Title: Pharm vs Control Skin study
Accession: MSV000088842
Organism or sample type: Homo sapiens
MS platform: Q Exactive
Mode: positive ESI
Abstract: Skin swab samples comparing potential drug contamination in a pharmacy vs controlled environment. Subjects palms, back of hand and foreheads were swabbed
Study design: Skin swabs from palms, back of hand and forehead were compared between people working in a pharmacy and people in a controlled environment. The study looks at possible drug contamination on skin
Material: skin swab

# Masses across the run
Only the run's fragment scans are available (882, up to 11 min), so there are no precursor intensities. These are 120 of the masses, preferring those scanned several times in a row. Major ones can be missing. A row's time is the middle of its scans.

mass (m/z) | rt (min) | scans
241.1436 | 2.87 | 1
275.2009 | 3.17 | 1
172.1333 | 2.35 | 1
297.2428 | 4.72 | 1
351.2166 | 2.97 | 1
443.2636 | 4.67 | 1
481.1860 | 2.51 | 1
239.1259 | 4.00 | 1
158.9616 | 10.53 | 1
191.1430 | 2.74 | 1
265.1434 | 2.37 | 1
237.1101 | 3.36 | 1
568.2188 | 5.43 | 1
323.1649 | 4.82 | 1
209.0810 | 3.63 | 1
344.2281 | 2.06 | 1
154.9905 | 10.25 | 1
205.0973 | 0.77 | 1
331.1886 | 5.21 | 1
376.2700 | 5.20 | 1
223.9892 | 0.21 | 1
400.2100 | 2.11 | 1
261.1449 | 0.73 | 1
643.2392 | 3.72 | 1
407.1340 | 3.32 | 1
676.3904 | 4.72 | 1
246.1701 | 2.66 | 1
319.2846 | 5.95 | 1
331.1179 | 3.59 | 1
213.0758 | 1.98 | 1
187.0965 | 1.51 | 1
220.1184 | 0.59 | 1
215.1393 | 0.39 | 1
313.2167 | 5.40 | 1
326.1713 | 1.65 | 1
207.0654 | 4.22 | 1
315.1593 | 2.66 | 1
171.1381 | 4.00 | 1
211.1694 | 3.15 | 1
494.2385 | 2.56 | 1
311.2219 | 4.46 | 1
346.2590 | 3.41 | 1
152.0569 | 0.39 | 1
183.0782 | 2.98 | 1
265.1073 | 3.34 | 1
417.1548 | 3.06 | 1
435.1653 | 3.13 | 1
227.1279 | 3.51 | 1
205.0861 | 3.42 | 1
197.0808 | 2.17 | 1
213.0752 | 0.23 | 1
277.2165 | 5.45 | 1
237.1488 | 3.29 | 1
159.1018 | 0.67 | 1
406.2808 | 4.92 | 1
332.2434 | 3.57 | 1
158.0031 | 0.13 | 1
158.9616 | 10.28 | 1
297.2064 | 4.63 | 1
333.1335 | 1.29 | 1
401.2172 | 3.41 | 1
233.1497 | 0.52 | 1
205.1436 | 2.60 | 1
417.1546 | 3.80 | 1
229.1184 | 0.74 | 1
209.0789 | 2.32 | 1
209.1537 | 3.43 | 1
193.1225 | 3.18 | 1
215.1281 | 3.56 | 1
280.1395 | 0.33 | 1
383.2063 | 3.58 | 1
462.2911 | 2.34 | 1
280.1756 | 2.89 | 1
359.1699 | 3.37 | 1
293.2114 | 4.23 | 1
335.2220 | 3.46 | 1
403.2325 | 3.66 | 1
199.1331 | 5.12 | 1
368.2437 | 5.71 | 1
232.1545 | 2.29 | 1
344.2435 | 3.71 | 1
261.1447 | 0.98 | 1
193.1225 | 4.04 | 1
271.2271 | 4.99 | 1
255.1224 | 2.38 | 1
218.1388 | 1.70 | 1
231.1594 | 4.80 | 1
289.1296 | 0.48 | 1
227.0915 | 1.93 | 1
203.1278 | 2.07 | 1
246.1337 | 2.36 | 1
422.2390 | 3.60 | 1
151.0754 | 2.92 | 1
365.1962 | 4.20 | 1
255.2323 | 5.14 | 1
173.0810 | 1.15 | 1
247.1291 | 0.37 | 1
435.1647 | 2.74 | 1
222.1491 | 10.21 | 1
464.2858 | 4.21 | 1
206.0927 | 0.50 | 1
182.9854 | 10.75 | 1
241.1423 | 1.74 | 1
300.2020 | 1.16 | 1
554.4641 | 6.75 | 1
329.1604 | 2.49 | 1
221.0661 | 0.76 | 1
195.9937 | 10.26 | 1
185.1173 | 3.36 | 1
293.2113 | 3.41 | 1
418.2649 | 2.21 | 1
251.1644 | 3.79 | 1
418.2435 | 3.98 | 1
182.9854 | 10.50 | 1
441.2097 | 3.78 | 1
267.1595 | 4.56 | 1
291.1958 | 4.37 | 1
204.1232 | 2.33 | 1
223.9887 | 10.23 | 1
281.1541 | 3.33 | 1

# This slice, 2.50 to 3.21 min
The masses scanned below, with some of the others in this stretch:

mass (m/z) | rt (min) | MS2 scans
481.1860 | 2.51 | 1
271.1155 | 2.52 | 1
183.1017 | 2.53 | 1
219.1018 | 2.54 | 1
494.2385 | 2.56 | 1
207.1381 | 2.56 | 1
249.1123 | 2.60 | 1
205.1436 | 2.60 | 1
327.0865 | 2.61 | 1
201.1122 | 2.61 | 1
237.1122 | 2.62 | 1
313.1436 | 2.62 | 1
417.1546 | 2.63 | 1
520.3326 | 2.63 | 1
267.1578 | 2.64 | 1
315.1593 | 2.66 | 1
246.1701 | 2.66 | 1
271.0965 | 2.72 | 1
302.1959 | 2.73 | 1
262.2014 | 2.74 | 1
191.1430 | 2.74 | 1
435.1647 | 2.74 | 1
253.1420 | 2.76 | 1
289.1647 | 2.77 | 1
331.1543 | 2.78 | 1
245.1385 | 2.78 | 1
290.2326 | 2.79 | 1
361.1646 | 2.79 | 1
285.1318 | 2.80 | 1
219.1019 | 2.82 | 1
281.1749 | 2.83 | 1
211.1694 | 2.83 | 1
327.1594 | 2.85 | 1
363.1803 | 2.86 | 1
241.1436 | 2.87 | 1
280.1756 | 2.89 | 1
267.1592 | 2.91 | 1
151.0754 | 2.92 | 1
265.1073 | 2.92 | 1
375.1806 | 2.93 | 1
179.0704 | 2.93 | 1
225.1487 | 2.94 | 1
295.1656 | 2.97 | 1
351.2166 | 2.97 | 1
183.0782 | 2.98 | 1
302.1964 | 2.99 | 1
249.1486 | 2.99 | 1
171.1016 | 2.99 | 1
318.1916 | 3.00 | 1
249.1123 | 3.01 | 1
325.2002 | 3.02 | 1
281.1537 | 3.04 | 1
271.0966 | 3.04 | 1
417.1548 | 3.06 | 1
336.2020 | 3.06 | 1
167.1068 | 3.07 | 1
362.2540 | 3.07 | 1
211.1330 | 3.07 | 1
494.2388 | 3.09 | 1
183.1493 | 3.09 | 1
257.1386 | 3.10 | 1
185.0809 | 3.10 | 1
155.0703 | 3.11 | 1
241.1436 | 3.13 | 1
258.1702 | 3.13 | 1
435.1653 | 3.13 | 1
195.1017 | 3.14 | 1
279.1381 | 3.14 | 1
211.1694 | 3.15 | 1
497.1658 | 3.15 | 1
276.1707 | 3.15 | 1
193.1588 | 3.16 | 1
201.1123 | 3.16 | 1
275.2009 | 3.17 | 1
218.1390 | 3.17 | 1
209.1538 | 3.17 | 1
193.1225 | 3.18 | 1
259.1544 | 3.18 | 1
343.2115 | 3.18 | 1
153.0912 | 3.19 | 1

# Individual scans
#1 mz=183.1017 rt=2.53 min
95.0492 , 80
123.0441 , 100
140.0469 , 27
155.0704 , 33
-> Ion formula C10H15O3+; adduct and structure open.
Annotated peaks:
- 95.0492: C6H7O+ loss of C4H8O2
- 123.0441: C7H7O2+ loss of C3H8O
- 140.0469: C7H8O3+•
- 155.0704: C8H11O3+ loss of C2H4

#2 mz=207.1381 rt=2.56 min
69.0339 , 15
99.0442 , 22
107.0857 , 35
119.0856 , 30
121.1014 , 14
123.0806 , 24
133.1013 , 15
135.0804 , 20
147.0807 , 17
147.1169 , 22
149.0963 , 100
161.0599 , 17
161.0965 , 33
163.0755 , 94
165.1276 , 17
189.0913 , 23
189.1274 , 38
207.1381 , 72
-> Ion formula C13H19O2+; adduct and structure open.
Annotated peaks:
- 69.0339: C4H5O+
- 99.0442: C5H7O2+
- 107.0857: C8H11+
- 119.0856: C9H11+ loss of C4H8O2
- 121.1014: C9H13+ loss of C4H6O2
- 133.1013: C10H13+ loss of C3H6O2
- 135.0804: C9H11O+ loss of C4H8O
- 147.0807: C10H11O+ loss of C3H8O
- 147.1169: C11H15+ loss of C2H4O2
- 149.0963: C10H13O+ loss of C3H6O
- 161.0965: C11H13O+ loss of C2H6O
- 163.0755: C10H11O2+ loss of C3H8
- 165.1276: C11H17O+ loss of C2H2O
- 189.1274: C13H17O+ loss of H2O
- 207.1381: C13H19O2+ precursor

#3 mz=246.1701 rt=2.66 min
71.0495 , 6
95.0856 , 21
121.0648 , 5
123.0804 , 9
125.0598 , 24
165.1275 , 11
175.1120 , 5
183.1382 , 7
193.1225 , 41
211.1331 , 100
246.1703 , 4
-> Ion formula C12H24NO4+; adduct and structure open.
Annotated peaks:
- 71.0495: C4H7O+
- 95.0856: C7H11+
- 121.0648: C8H9O+
- 125.0598: C7H9O2+
- 165.1275: C11H17O+
- 175.1120: C12H15O+
- 183.1382: C11H19O2+ loss of CH5NO2
- 193.1225: C12H17O2+ loss of 2 H2O + NH3
- 211.1331: C12H19O3+ loss of H2O + NH3
- 246.1703: C12H24NO4+ precursor

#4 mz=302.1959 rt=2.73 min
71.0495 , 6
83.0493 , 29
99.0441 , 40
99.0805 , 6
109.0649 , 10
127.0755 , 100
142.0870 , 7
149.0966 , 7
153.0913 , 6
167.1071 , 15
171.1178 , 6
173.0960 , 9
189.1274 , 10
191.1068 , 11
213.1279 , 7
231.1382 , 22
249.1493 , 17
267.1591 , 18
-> C15H28NO5+; most likely C15H24O5 as [M+NH4]+. No structure assigned.
Annotated peaks:
- 71.0495: C4H7O+
- 83.0493: C5H7O+
- 99.0441: C5H7O2+
- 99.0805: C6H11O+
- 109.0649: C7H9O+
- 127.0755: C7H11O2+
- 149.0966: C10H13O+
- 153.0913: C9H13O2+
- 167.1071: C10H15O2+
- 171.1178: C13H15+
- 173.0960: C12H13O+
- 189.1274: C13H17O+
- 191.1068: C12H15O2+
- 213.1279: C15H17O+
- 231.1382: C15H19O2+
- 249.1493: C15H21O3+ loss of 2 H2O + NH3
- 267.1591: C15H23O4+ loss of H2O + NH3
Ranked candidates for C15H24O5 [M+NH4]+:
- 14-hydroxypentadecane-2,5,8,11-tetrone, CC(=O)CCC(=O)CCC(=O)CCC(=O)CCC(C)O (0.15)
- not listed (0.85)

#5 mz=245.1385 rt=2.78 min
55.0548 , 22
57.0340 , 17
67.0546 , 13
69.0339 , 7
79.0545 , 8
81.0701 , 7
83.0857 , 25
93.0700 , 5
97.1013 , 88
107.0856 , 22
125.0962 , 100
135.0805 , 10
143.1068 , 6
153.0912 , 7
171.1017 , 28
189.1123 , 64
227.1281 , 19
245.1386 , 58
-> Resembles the [M+H]+ spectrum of Diethyl 2-methyl-3-oxosuccinate (CCOC(=O)C(=O)C(C)C(=O)OCC, m/z 203.0914); the precursor differs by +C3H6. So [M+H]+ of C12H20O5. The link is tentative.
Annotated peaks:
- 55.0548: C4H7+
- 57.0340: C3H5O+
- 67.0546: C5H7+
- 69.0339: C4H5O+
- 79.0545: C6H7+
- 81.0701: C6H9+
- 83.0857: C6H11+
- 93.0700: C7H9+
- 97.1013: C7H13+
- 107.0856: C8H11+
- 125.0962: C8H13O+
- 135.0805: C9H11O+
- 153.0912: C9H13O2+ loss of C3H8O3
- 171.1017: C9H15O3+ loss of C3H6O2
- 189.1123: C9H17O4+ loss of C3H4O
- 245.1386: C12H21O5+ precursor

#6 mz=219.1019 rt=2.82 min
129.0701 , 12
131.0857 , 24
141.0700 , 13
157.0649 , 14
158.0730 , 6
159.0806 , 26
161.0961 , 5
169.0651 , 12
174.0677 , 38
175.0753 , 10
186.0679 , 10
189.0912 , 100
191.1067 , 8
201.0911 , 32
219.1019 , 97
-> Ion formula C13H15O3+; adduct and structure open.
Annotated peaks:
- 129.0701: C10H9+ loss of C3H6O3
- 131.0857: C10H11+ loss of C3H4O3
- 141.0700: C11H9+ loss of C2H6O3
- 157.0649: C11H9O+ loss of C2H6O2
- 159.0806: C11H11O+ loss of C2H4O2
- 161.0961: C11H13O+ loss of C2H2O2
- 169.0651: C12H9O+
- 174.0677: C11H10O2+•
- 175.0753: C11H11O2+ loss of C2H4O
- 189.0912: C12H13O2+ loss of CH2O
- 191.1067: C12H15O2+ loss of CO
- 201.0911: C13H13O2+ loss of H2O
- 219.1019: C13H15O3+ precursor

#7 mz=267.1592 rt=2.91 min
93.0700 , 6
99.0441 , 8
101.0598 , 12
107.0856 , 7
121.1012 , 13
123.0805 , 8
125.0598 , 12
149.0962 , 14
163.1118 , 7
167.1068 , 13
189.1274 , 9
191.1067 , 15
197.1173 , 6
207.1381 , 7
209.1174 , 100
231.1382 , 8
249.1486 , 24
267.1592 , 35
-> Ion formula C15H23O4+; adduct and structure open.
Annotated peaks:
- 93.0700: C7H9+
- 99.0441: C5H7O2+
- 101.0598: C5H9O2+
- 107.0856: C8H11+
- 121.1012: C9H13+
- 125.0598: C7H9O2+
- 149.0962: C10H13O+
- 163.1118: C11H15O+
- 167.1068: C10H15O2+
- 189.1274: C13H17O+ loss of C2H6O3
- 191.1067: C12H15O2+ loss of C3H8O2
- 197.1173: C11H17O3+ loss of C4H6O
- 207.1381: C13H19O2+ loss of C2H4O2
- 209.1174: C12H17O3+ loss of C3H6O
- 231.1382: C15H19O2+ loss of 2 H2O
- 249.1486: C15H21O3+ loss of H2O
- 267.1592: C15H23O4+ precursor

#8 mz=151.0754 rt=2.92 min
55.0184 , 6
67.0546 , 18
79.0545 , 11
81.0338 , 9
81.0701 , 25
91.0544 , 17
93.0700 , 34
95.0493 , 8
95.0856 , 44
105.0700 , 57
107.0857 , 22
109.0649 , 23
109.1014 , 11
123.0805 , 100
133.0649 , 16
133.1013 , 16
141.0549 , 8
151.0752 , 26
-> Ion formula C9H11O2+; adduct and structure open.
Annotated peaks:
- 55.0184: C3H3O+ loss of C6H8O
- 67.0546: C5H7+ loss of C4H4O2
- 79.0545: C6H7+ loss of C3H4O2
- 81.0338: C5H5O+ loss of C4H6O
- 81.0701: C6H9+ loss of C3H2O2
- 91.0544: C7H7+ loss of C2H4O2
- 93.0700: C7H9+ loss of C2H2O2
- 95.0493: C6H7O+ loss of C3H4O
- 95.0856: C7H11+ loss of C2O2
- 105.0700: C8H9+ loss of CH2O2
- 107.0857: C8H11+ loss of CO2
- 109.0649: C7H9O+ loss of C2H2O
- 133.0649: C9H9O+ loss of H2O
- 151.0752: C9H11O2+ precursor

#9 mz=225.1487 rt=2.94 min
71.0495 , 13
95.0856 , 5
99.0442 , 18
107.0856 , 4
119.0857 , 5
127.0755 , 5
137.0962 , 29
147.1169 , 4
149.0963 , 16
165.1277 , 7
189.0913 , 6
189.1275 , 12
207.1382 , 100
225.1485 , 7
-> Ion formula C13H21O3+; adduct and structure open.
Annotated peaks:
- 71.0495: C4H7O+
- 95.0856: C7H11+
- 99.0442: C5H7O2+
- 107.0856: C8H11+
- 119.0857: C9H11+
- 127.0755: C7H11O2+ loss of C6H10O
- 137.0962: C9H13O+ loss of C4H8O2
- 147.1169: C11H15+ loss of C2H6O3
- 149.0963: C10H13O+ loss of C3H8O2
- 165.1277: C11H17O+ loss of C2H4O2
- 189.1275: C13H17O+ loss of 2 H2O
- 207.1382: C13H19O2+ loss of H2O
- 225.1485: C13H21O3+ precursor

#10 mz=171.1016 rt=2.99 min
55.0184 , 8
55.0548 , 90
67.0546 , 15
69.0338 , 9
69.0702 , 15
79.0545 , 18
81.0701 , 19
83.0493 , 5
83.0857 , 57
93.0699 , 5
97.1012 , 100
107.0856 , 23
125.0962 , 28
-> Ion formula C9H15O3+; adduct and structure open. Class: Lactones.
Annotated peaks:
- 55.0184: C3H3O+
- 55.0548: C4H7+
- 67.0546: C5H7+
- 69.0338: C4H5O+
- 69.0702: C5H9+
- 79.0545: C6H7+ loss of C3H8O3
- 81.0701: C6H9+ loss of C3H6O3
- 83.0493: C5H7O+ loss of C4H8O2
- 83.0857: C6H11+ loss of C3H4O3
- 93.0699: C7H9+ loss of C2H6O3
- 97.1012: C7H13+ loss of C2H2O3
- 107.0856: C8H11+ loss of CH2O2 + H2O
- 125.0962: C8H13O+ loss of CH2O2

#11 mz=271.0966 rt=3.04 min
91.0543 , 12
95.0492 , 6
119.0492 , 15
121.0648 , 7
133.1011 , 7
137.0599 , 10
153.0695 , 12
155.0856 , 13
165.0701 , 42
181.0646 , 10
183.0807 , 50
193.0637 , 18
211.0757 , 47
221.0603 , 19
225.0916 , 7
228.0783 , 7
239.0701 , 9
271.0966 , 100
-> Ion formula C16H15O4+; adduct and structure open. Class: Stilbenes.
Annotated peaks:
- 91.0543: C7H7+
- 95.0492: C6H7O+
- 119.0492: C8H7O+
- 121.0648: C8H9O+
- 137.0599: C8H9O2+
- 153.0695: C12H9+
- 155.0856: C12H11+
- 165.0701: C13H9+
- 181.0646: C13H9O+ loss of C3H6O3
- 183.0807: C13H11O+ loss of C3H4O3
- 211.0757: C14H11O2+ loss of C2H4O2
- 221.0603: C15H9O2+
- 225.0916: C15H13O2+ loss of CH2O2
- 228.0783: C14H12O3+•
- 239.0701: C15H11O3+ loss of CH4O
- 271.0966: C16H15O4+ precursor

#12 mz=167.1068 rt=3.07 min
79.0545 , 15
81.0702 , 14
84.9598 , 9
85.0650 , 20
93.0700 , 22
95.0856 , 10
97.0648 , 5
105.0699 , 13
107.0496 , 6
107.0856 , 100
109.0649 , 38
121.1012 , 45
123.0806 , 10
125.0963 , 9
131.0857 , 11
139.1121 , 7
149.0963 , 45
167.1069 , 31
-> Ion formula C10H15O2+; adduct and structure open.
Annotated peaks:
- 79.0545: C6H7+ loss of C4H8O2
- 81.0702: C6H9+ loss of C4H6O2
- 85.0650: C5H9O+ loss of C5H6O
- 93.0700: C7H9+ loss of C3H6O2
- 95.0856: C7H11+ loss of C3H4O2
- 97.0648: C6H9O+ loss of C4H6O
- 105.0699: C8H9+ loss of C2H6O2
- 107.0496: C7H7O+ loss of C3H8O
- 107.0856: C8H11+ loss of C2H4O2
- 109.0649: C7H9O+ loss of C3H6O
- 121.1012: C9H13+ loss of CH2O2
- 125.0963: C8H13O+ loss of C2H2O
- 131.0857: C10H11+ loss of 2 H2O
- 139.1121: C9H15O+ loss of CO
- 149.0963: C10H13O+ loss of H2O
- 167.1069: C10H15O2+ precursor

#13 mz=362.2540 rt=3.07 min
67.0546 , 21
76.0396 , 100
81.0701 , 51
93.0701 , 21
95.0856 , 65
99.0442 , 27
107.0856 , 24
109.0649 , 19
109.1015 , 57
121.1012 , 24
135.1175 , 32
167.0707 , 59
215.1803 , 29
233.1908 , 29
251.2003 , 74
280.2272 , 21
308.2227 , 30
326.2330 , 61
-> C18H36NO6+; most likely C18H35NO6 as [M+H]+. No structure assigned.
Annotated peaks:
- 67.0546: C5H7+
- 76.0396: C2H6NO2+
- 81.0701: C6H9+
- 93.0701: C7H9+
- 95.0856: C7H11+
- 99.0442: C5H7O2+
- 107.0856: C8H11+
- 109.0649: C7H9O+
- 109.1015: C8H13+
- 121.1012: C9H13+
- 135.1175: C10H15+
- 167.0707: C9H11O3+
- 215.1803: C16H23+
- 233.1908: C16H25O+
- 251.2003: C16H27O2+
- 280.2272: C17H30NO2+
- 308.2227: C18H30NO3+ loss of 3 H2O
- 326.2330: C18H32NO4+ loss of 2 H2O
Ranked candidates for C18H35NO6 [M+H]+:
- O=C(O)CNC(=O)CCCCCCCC(O)C(O)CCCCCCO (in silico) (0.16)
- not listed (0.84)

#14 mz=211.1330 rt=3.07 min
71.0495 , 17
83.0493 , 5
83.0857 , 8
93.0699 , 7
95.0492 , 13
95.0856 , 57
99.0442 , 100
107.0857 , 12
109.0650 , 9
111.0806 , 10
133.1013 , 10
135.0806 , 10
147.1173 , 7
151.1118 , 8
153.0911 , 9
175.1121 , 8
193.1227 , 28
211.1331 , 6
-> Ion formula C12H19O3+; adduct and structure open.
Annotated peaks:
- 71.0495: C4H7O+
- 83.0493: C5H7O+
- 83.0857: C6H11+
- 93.0699: C7H9+
- 95.0492: C6H7O+
- 95.0856: C7H11+
- 99.0442: C5H7O2+
- 107.0857: C8H11+
- 109.0650: C7H9O+
- 111.0806: C7H11O+
- 133.1013: C10H13+ loss of C2H6O3
- 135.0806: C9H11O+ loss of C3H8O2
- 147.1173: C11H15+ loss of CH2O2 + H2O
- 151.1118: C10H15O+ loss of C2H4O2
- 153.0911: C9H13O2+ loss of C3H6O
- 175.1121: C12H15O+ loss of 2 H2O
- 193.1227: C12H17O2+ loss of H2O
- 211.1331: C12H19O3+ precursor

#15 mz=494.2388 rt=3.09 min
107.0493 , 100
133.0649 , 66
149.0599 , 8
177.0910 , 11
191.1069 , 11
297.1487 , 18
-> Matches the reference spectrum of 1,7-bis(4-hydroxyphenyl)-5-[(2R,3R,4S,5S,6R)-3,4,5-trihydroxy-6-(hydroxymethyl)oxan-2-yl]oxyheptan-3-one. Formula C25H32O9, ion [M+NH4]+, structure C(O)C1OC(OC(CCc2ccc(O)cc2)CC(=O)CCc2ccc(O)cc2)C(O)C(O)C1O. No standard was run, so an isomer is possible. Belongs to Phenylpropanoids and polyketides / Diarylheptanoids.
Annotated peaks:
- 107.0493: C7H7O+
- 133.0649: C9H9O+
- 149.0599: C9H9O2+
- 177.0910: C11H13O2+
- 191.1069: C12H15O2+
- 297.1487: C19H21O3+

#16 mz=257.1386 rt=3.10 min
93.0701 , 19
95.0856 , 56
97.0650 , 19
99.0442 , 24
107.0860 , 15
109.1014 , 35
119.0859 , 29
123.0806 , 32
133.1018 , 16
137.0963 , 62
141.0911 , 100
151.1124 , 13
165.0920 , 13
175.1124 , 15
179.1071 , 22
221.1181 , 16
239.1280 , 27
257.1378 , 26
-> C13H21O5+; most likely C13H20O5 as [M+H]+. No structure assigned.
Annotated peaks:
- 93.0701: C7H9+
- 95.0856: C7H11+
- 97.0650: C6H9O+
- 99.0442: C5H7O2+
- 107.0860: C8H11+
- 109.1014: C8H13+
- 119.0859: C9H11+
- 133.1018: C10H13+
- 137.0963: C9H13O+
- 141.0911: C8H13O2+
- 151.1124: C10H15O+
- 165.0920: C10H13O2+ loss of C3H8O3
- 175.1124: C12H15O+
- 179.1071: C11H15O2+ loss of C2H6O3
- 221.1181: C13H17O3+ loss of 2 H2O
- 239.1280: C13H19O4+ loss of H2O
- 257.1378: C13H21O5+ precursor
Ranked candidates for C13H20O5 [M+H]+:
- CC1CC(C)(C2OC(=O)C(C)C(O)C2C)OC1=O (0.11)
- not listed (0.89)

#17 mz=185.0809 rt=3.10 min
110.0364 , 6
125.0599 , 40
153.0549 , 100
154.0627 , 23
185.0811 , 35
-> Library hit: 3,4,5-Trimethoxyphenol; C9H12O4; [M+H]+; COc1cc(O)cc(OC)c1OC. Compound class: Benzenoids / Phenols.
Annotated peaks:
- 125.0599: C7H9O2+ loss of C2H4O2
- 153.0549: C8H9O3+ loss of CH4O
- 154.0627: C8H10O3+•
- 185.0811: C9H13O4+ precursor

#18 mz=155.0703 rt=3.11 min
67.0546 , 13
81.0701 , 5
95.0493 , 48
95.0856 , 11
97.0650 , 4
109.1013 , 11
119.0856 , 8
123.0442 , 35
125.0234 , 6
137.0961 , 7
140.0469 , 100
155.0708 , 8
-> C8H11O3+; most likely C8H10O3 as [M+H]+. No structure assigned.
Annotated peaks:
- 67.0546: C5H7+ loss of C3H4O3
- 81.0701: C6H9+ loss of C2H2O3
- 95.0493: C6H7O+ loss of C2H4O2
- 97.0650: C6H9O+ loss of C2H2O2
- 123.0442: C7H7O2+ loss of CH4O
- 125.0234: C6H5O3+ loss of C2H6
- 140.0469: C7H8O3+•
- 155.0708: C8H11O3+ precursor
Ranked candidates for C8H10O3 [M+H]+:
- Syringol, COc1cccc(OC)c1O (0.27)
- 2,5-Dimethoxyphenol, COc1ccc(OC)c(O)c1 (0.11)
- 2,4-Dimethoxyphenol, COc1ccc(O)c(OC)c1 (0.04)
- not listed (0.58)

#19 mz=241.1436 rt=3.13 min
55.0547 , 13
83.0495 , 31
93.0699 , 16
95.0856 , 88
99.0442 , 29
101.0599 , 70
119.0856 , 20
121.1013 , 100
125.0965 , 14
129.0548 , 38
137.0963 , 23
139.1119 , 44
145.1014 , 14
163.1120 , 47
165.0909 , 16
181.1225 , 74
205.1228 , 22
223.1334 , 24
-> Ion formula C13H21O4+; adduct and structure open.
Annotated peaks:
- 55.0547: C4H7+
- 83.0495: C5H7O+
- 93.0699: C7H9+
- 95.0856: C7H11+
- 99.0442: C5H7O2+
- 101.0599: C5H9O2+
- 119.0856: C9H11+
- 121.1013: C9H13+
- 125.0965: C8H13O+
- 129.0548: C6H9O3+
- 137.0963: C9H13O+
- 139.1119: C9H15O+
- 145.1014: C11H13+
- 163.1120: C11H15O+ loss of C2H6O3
- 165.0909: C10H13O2+ loss of C3H8O2
- 181.1225: C11H17O2+ loss of C2H4O2
- 205.1228: C13H17O2+ loss of 2 H2O
- 223.1334: C13H19O3+ loss of H2O

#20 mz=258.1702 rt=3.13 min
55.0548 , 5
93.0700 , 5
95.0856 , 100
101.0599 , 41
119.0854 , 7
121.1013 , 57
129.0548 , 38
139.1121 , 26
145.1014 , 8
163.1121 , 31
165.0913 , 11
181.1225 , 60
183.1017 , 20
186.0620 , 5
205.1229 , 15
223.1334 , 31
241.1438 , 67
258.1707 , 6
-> Ion formula C13H24NO4+; adduct and structure open.
Annotated peaks:
- 55.0548: C4H7+
- 93.0700: C7H9+
- 95.0856: C7H11+
- 101.0599: C5H9O2+
- 119.0854: C9H11+
- 121.1013: C9H13+
- 129.0548: C6H9O3+
- 139.1121: C9H15O+
- 145.1014: C11H13+
- 163.1121: C11H15O+
- 165.0913: C10H13O2+
- 181.1225: C11H17O2+ loss of C2H7NO2
- 183.1017: C10H15O3+ loss of C3H9NO
- 205.1229: C13H17O2+ loss of 2 H2O + NH3
- 223.1334: C13H19O3+ loss of H2O + NH3
- 241.1438: C13H21O4+ loss of NH3
- 258.1707: C13H24NO4+ precursor

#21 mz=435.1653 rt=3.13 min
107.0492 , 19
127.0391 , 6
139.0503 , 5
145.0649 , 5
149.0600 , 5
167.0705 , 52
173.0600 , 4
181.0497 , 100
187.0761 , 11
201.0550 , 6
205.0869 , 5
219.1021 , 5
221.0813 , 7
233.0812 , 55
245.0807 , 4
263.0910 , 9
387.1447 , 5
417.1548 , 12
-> C22H27O9+; most likely C22H26O9 as [M+H]+. No structure assigned. Class: Furanoid lignans.
Annotated peaks:
- 107.0492: C7H7O+
- 127.0391: C6H7O3+
- 145.0649: C10H9O+
- 149.0600: C9H9O2+
- 167.0705: C9H11O3+
- 173.0600: C11H9O2+
- 181.0497: C9H9O4+
- 187.0761: C12H11O2+
- 201.0550: C12H9O3+
- 205.0869: C12H13O3+
- 219.1021: C13H15O3+
- 221.0813: C12H13O4+
- 233.0812: C13H13O4+
- 245.0807: C14H13O4+
- 263.0910: C14H15O5+
- 387.1447: C21H23O7+ loss of CH4O2
- 417.1548: C22H25O8+ loss of H2O
Ranked candidates for C22H26O9 [M+H]+:
- Ciwujiatone, COc1cc(C(=O)C2COC(c3cc(OC)c(O)c(OC)c3)C2CO)cc(OC)c1O (0.49)
- not listed (0.51)

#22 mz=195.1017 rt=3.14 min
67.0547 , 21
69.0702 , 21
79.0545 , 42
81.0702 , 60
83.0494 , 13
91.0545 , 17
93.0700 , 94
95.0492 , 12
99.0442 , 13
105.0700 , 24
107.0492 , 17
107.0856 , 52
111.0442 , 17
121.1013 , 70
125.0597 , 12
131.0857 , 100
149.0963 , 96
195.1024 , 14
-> Ion formula C11H15O3+; adduct and structure open.
Annotated peaks:
- 67.0547: C5H7+
- 69.0702: C5H9+
- 79.0545: C6H7+
- 81.0702: C6H9+
- 83.0494: C5H7O+
- 91.0545: C7H7+
- 93.0700: C7H9+
- 95.0492: C6H7O+
- 99.0442: C5H7O2+ loss of C6H8O
- 105.0700: C8H9+ loss of C3H6O3
- 107.0492: C7H7O+ loss of C4H8O2
- 107.0856: C8H11+ loss of C3H4O3
- 111.0442: C6H7O2+ loss of C5H8O
- 121.1013: C9H13+ loss of C2H2O3
- 125.0597: C7H9O2+ loss of C4H6O
- 131.0857: C10H11+ loss of CH2O2 + H2O
- 149.0963: C10H13O+ loss of CH2O2
- 195.1024: C11H15O3+ precursor

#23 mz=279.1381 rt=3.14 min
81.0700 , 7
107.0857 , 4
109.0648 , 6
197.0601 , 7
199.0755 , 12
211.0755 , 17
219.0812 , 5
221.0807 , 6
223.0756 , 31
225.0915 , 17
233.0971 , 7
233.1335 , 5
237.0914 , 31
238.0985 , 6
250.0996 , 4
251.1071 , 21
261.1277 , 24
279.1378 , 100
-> Ion formula C19H19O2+; adduct and structure open.
Annotated peaks:
- 81.0700: C6H9+
- 107.0857: C8H11+
- 109.0648: C7H9O+
- 197.0601: C13H9O2+ loss of C6H10
- 199.0755: C13H11O2+ loss of C6H8
- 211.0755: C14H11O2+ loss of C5H8
- 219.0812: C16H11O+ loss of C3H8O
- 223.0756: C15H11O2+ loss of C4H8
- 225.0915: C15H13O2+ loss of C4H6
- 233.0971: C17H13O+ loss of C2H6O
- 233.1335: C18H17+ loss of CH2O2
- 237.0914: C16H13O2+ loss of C3H6
- 238.0985: C16H14O2+•
- 250.0996: C17H14O2+•
- 251.1071: C17H15O2+ loss of C2H4
- 261.1277: C19H17O+ loss of H2O
- 279.1378: C19H19O2+ precursor

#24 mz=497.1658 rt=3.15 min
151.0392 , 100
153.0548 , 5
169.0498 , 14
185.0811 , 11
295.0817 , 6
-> Ion formula C23H29O12+; adduct and structure open. Class: Tannins.
Annotated peaks:
- 151.0392: C8H7O3+
- 153.0548: C8H9O3+
- 169.0498: C8H9O4+
- 185.0811: C9H13O4+
- 295.0817: C14H15O7+

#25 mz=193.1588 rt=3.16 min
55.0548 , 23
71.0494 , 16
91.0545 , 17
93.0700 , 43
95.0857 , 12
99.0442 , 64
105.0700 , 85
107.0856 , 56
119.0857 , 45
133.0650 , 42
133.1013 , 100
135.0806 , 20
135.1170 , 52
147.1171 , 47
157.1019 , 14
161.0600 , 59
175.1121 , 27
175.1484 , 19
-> Ion formula C13H21O+; adduct and structure open.
Annotated peaks:
- 55.0548: C4H7+
- 71.0494: C4H7O+
- 91.0545: C7H7+
- 93.0700: C7H9+
- 95.0857: C7H11+ loss of C6H10O
- 105.0700: C8H9+ loss of C5H12O
- 107.0856: C8H11+ loss of C5H10O
- 119.0857: C9H11+ loss of C4H10O
- 133.1013: C10H13+ loss of C3H8O
- 135.0806: C9H11O+ loss of C4H10
- 135.1170: C10H15+ loss of C3H6O
- 147.1171: C11H15+ loss of C2H6O
- 175.1484: C13H19+ loss of H2O

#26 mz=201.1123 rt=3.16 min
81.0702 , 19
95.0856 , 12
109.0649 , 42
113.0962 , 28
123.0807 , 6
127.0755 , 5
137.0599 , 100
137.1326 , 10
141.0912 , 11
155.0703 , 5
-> Ion formula C10H17O4+; adduct and structure open.
Annotated peaks:
- 81.0702: C6H9+
- 95.0856: C7H11+
- 109.0649: C7H9O+ loss of C3H8O3
- 113.0962: C7H13O+ loss of C3H4O3
- 127.0755: C7H11O2+ loss of C3H6O2
- 137.0599: C8H9O2+
- 141.0912: C8H13O2+ loss of C2H4O2
- 155.0703: C8H11O3+ loss of C2H6O

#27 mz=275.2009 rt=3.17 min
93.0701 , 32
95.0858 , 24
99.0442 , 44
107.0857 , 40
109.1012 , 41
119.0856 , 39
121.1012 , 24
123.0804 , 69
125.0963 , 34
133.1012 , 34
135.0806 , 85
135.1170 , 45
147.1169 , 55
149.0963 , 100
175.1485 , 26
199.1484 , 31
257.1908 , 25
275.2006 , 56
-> Ion formula C18H27O2+; adduct and structure open.
Annotated peaks:
- 93.0701: C7H9+
- 95.0858: C7H11+
- 99.0442: C5H7O2+
- 107.0857: C8H11+
- 109.1012: C8H13+
- 119.0856: C9H11+
- 121.1012: C9H13+
- 125.0963: C8H13O+
- 133.1012: C10H13+
- 135.0806: C9H11O+
- 135.1170: C10H15+
- 147.1169: C11H15+
- 149.0963: C10H13O+
- 175.1485: C13H19+
- 199.1484: C15H19+ loss of C3H8O2
- 257.1908: C18H25O+ loss of H2O
- 275.2006: C18H27O2+ precursor

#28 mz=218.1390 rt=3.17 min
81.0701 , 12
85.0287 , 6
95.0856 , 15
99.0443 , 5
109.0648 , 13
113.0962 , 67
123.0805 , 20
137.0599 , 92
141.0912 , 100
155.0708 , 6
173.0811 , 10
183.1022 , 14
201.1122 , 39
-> Ion formula C10H20NO4+; adduct and structure open.
Annotated peaks:
- 81.0701: C6H9+
- 85.0287: C4H5O2+
- 95.0856: C7H11+
- 99.0443: C5H7O2+
- 109.0648: C7H9O+
- 113.0962: C7H13O+
- 137.0599: C8H9O2+
- 141.0912: C8H13O2+ loss of C2H7NO2
- 155.0708: C8H11O3+
- 173.0811: C8H13O4+ loss of C2H7N
- 183.1022: C10H15O3+ loss of H2O + NH3
- 201.1122: C10H17O4+ loss of NH3

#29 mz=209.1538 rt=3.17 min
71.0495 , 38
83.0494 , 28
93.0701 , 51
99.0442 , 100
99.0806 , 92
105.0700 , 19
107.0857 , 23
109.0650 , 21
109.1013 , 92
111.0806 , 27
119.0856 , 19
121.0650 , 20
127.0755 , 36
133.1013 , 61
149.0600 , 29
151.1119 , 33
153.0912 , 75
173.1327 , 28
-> Ion formula C13H21O2+; adduct and structure open. May be an in-source fragment.
Annotated peaks:
- 71.0495: C4H7O+
- 83.0494: C5H7O+
- 93.0701: C7H9+
- 99.0442: C5H7O2+
- 99.0806: C6H11O+
- 105.0700: C8H9+
- 107.0857: C8H11+
- 109.0650: C7H9O+
- 109.1013: C8H13+
- 111.0806: C7H11O+ loss of C6H10O
- 119.0856: C9H11+ loss of C4H10O2
- 121.0650: C8H9O+ loss of C5H12O
- 127.0755: C7H11O2+ loss of C6H10
- 133.1013: C10H13+ loss of C3H8O2
- 151.1119: C10H15O+ loss of C3H6O
- 153.0912: C9H13O2+ loss of C4H8
- 173.1327: C13H17+ loss of 2 H2O

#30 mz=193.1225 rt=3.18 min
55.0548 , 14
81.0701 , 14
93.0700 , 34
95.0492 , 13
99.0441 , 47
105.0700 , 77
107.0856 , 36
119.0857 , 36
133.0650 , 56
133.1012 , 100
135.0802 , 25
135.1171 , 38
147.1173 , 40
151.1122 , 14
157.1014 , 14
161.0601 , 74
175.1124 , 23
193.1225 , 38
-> Ion formula C12H17O2+; adduct and structure open.
Annotated peaks:
- 55.0548: C4H7+
- 81.0701: C6H9+
- 93.0700: C7H9+
- 95.0492: C6H7O+ loss of C6H10O
- 99.0441: C5H7O2+ loss of C7H10
- 105.0700: C8H9+ loss of C4H8O2
- 107.0856: C8H11+ loss of C4H6O2
- 119.0857: C9H11+ loss of C3H6O2
- 133.0650: C9H9O+ loss of C3H8O
- 133.1012: C10H13+ loss of C2H4O2
- 135.0802: C9H11O+ loss of C3H6O
- 135.1171: C10H15+ loss of C2H2O2
- 147.1173: C11H15+ loss of CH2O2
- 151.1122: C10H15O+ loss of C2H2O
- 157.1014: C12H13+ loss of 2 H2O
- 175.1124: C12H15O+ loss of H2O
- 193.1225: C12H17O2+ precursor

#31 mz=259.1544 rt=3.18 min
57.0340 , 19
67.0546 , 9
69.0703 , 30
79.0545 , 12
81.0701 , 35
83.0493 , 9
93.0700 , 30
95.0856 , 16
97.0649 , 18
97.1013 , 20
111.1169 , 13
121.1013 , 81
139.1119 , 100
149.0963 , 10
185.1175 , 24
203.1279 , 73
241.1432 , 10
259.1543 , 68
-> Best ion formula, uncertain: C13H23O5+.
Annotated peaks:
- 57.0340: C3H5O+
- 67.0546: C5H7+
- 69.0703: C5H9+
- 79.0545: C6H7+
- 81.0701: C6H9+
- 83.0493: C5H7O+
- 93.0700: C7H9+
- 95.0856: C7H11+
- 97.0649: C6H9O+
- 97.1013: C7H13+
- 111.1169: C8H15+
- 121.1013: C9H13+
- 139.1119: C9H15O+
- 149.0963: C10H13O+
- 185.1175: C10H17O3+ loss of C3H6O2
- 203.1279: C10H19O4+ loss of C3H4O
- 241.1432: C13H21O4+ loss of H2O
- 259.1543: C13H23O5+ precursor
Ranked candidates for C13H22O5 [M+H]+:
- 10-(oxiran-2-ylmethoxy)-10-oxodecanoic acid, O=C(O)CCCCCCCCC(=O)OCC1CO1 (0.25)
- not listed (0.75)

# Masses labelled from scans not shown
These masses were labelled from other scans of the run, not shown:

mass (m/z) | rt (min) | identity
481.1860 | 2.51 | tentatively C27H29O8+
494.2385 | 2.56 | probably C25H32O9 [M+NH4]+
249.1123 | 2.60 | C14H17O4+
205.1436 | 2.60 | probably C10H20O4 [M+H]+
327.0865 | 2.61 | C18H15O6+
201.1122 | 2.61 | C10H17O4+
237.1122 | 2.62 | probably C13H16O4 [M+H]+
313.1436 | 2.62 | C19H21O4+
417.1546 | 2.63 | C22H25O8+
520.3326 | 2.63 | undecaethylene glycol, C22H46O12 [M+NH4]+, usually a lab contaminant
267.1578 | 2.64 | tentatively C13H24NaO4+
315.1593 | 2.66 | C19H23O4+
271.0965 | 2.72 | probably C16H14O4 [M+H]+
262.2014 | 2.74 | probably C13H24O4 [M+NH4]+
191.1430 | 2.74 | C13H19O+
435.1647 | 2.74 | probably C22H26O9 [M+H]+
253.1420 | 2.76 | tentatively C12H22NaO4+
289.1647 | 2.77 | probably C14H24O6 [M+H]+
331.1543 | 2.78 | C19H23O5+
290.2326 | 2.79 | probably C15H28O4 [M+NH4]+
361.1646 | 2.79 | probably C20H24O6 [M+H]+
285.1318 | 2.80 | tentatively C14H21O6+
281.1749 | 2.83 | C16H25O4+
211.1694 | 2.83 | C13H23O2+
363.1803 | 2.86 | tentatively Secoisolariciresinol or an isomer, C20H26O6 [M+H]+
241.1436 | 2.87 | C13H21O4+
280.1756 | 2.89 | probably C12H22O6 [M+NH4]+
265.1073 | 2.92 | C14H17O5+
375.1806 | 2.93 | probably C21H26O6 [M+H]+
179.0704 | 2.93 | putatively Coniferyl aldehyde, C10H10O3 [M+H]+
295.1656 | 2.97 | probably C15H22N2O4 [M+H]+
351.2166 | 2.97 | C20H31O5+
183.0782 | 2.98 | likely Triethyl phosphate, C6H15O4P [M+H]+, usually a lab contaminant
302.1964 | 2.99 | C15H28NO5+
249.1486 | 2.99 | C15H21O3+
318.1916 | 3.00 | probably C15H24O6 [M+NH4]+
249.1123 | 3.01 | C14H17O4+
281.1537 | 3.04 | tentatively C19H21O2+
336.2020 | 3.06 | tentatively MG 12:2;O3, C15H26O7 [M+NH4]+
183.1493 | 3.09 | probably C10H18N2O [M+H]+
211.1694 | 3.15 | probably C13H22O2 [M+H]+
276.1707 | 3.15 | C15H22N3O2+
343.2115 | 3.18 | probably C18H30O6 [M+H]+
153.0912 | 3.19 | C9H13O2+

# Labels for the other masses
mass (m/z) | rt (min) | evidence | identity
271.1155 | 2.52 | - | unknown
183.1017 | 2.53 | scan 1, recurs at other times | C10H15O3+ (perhaps background, or a peak's tail)
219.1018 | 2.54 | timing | probably [M+H-H2O]+ of the molecule that gives 237.1122 (C13H16O4)
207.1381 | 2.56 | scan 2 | C13H19O2+
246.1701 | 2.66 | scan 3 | C12H24NO4+
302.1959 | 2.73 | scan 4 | probably C15H24O5 [M+NH4]+
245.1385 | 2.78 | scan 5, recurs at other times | probably C12H20O5 [M+H]+ (perhaps background, or a peak's tail)
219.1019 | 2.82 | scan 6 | C13H15O3+
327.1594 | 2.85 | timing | probably [M+H-2H2O]+ of the molecule that gives 363.1803 (tentatively Secoisolariciresinol or an isomer)
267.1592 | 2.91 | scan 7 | C15H23O4+
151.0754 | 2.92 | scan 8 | C9H11O2+
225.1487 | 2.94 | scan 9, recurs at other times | C13H21O3+ (perhaps background, or a peak's tail)
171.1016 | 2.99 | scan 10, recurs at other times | C9H15O3+ (perhaps background, or a peak's tail)
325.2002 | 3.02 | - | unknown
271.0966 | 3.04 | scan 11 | C16H15O4+
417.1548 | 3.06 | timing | probably [M+H-H2O]+ of the molecule that gives 435.1653 (C22H26O9)
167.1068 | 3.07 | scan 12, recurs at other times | C10H15O2+ (perhaps background, or a peak's tail)
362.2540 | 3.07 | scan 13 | probably C18H35NO6 [M+H]+
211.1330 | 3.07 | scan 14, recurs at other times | C12H19O3+ (perhaps background, or a peak's tail)
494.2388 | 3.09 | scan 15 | putatively 1,7-bis(4-hydroxyphenyl)-5-[(2R,3R,4S,5S,6R)-3,4,5-trihydroxy-6-(hydroxymethyl)oxan-2-yl]oxyheptan-3-one or an isomer, C25H32O9 [M+NH4]+
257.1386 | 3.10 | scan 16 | probably C13H20O5 [M+H]+
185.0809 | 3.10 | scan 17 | putatively 3,4,5-Trimethoxyphenol, C9H12O4 [M+H]+
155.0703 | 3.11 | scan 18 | probably C8H10O3 [M+H]+
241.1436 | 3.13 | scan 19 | C13H21O4+
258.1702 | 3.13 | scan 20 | C13H24NO4+
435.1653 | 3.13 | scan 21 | probably C22H26O9 [M+H]+
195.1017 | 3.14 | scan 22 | C11H15O3+
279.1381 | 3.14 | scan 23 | C19H19O2+
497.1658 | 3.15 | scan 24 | C23H29O12+
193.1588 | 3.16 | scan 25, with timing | probably [M+H-H2O]+ of the molecule that gives 211.1694 (C13H22O2)
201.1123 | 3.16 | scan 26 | C10H17O4+
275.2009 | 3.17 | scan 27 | C18H27O2+
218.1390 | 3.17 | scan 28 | C10H20NO4+
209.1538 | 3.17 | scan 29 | C13H21O2+
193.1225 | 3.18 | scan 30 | C12H17O2+
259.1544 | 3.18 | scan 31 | tentatively C13H23O5+

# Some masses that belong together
- At 2.62 min, 2 masses probably come from one molecule, C13H16O4: 237.1122 [M+H]+ and 219.1018 [M+H-H2O]+.
- At 2.86 min, 2 masses probably come from one molecule, tentatively Secoisolariciresinol or an isomer (C20H26O6): 363.1803 [M+H]+ and 327.1594 [M+H-2H2O]+.
- At 3.13 min, 2 masses probably come from one molecule, C22H26O9: 435.1653 [M+H]+ and 417.1548 [M+H-H2O]+.
- At 3.15 min, 2 masses probably come from one molecule, C13H22O2: 211.1694 [M+H]+ and 193.1588 [M+H-H2O]+.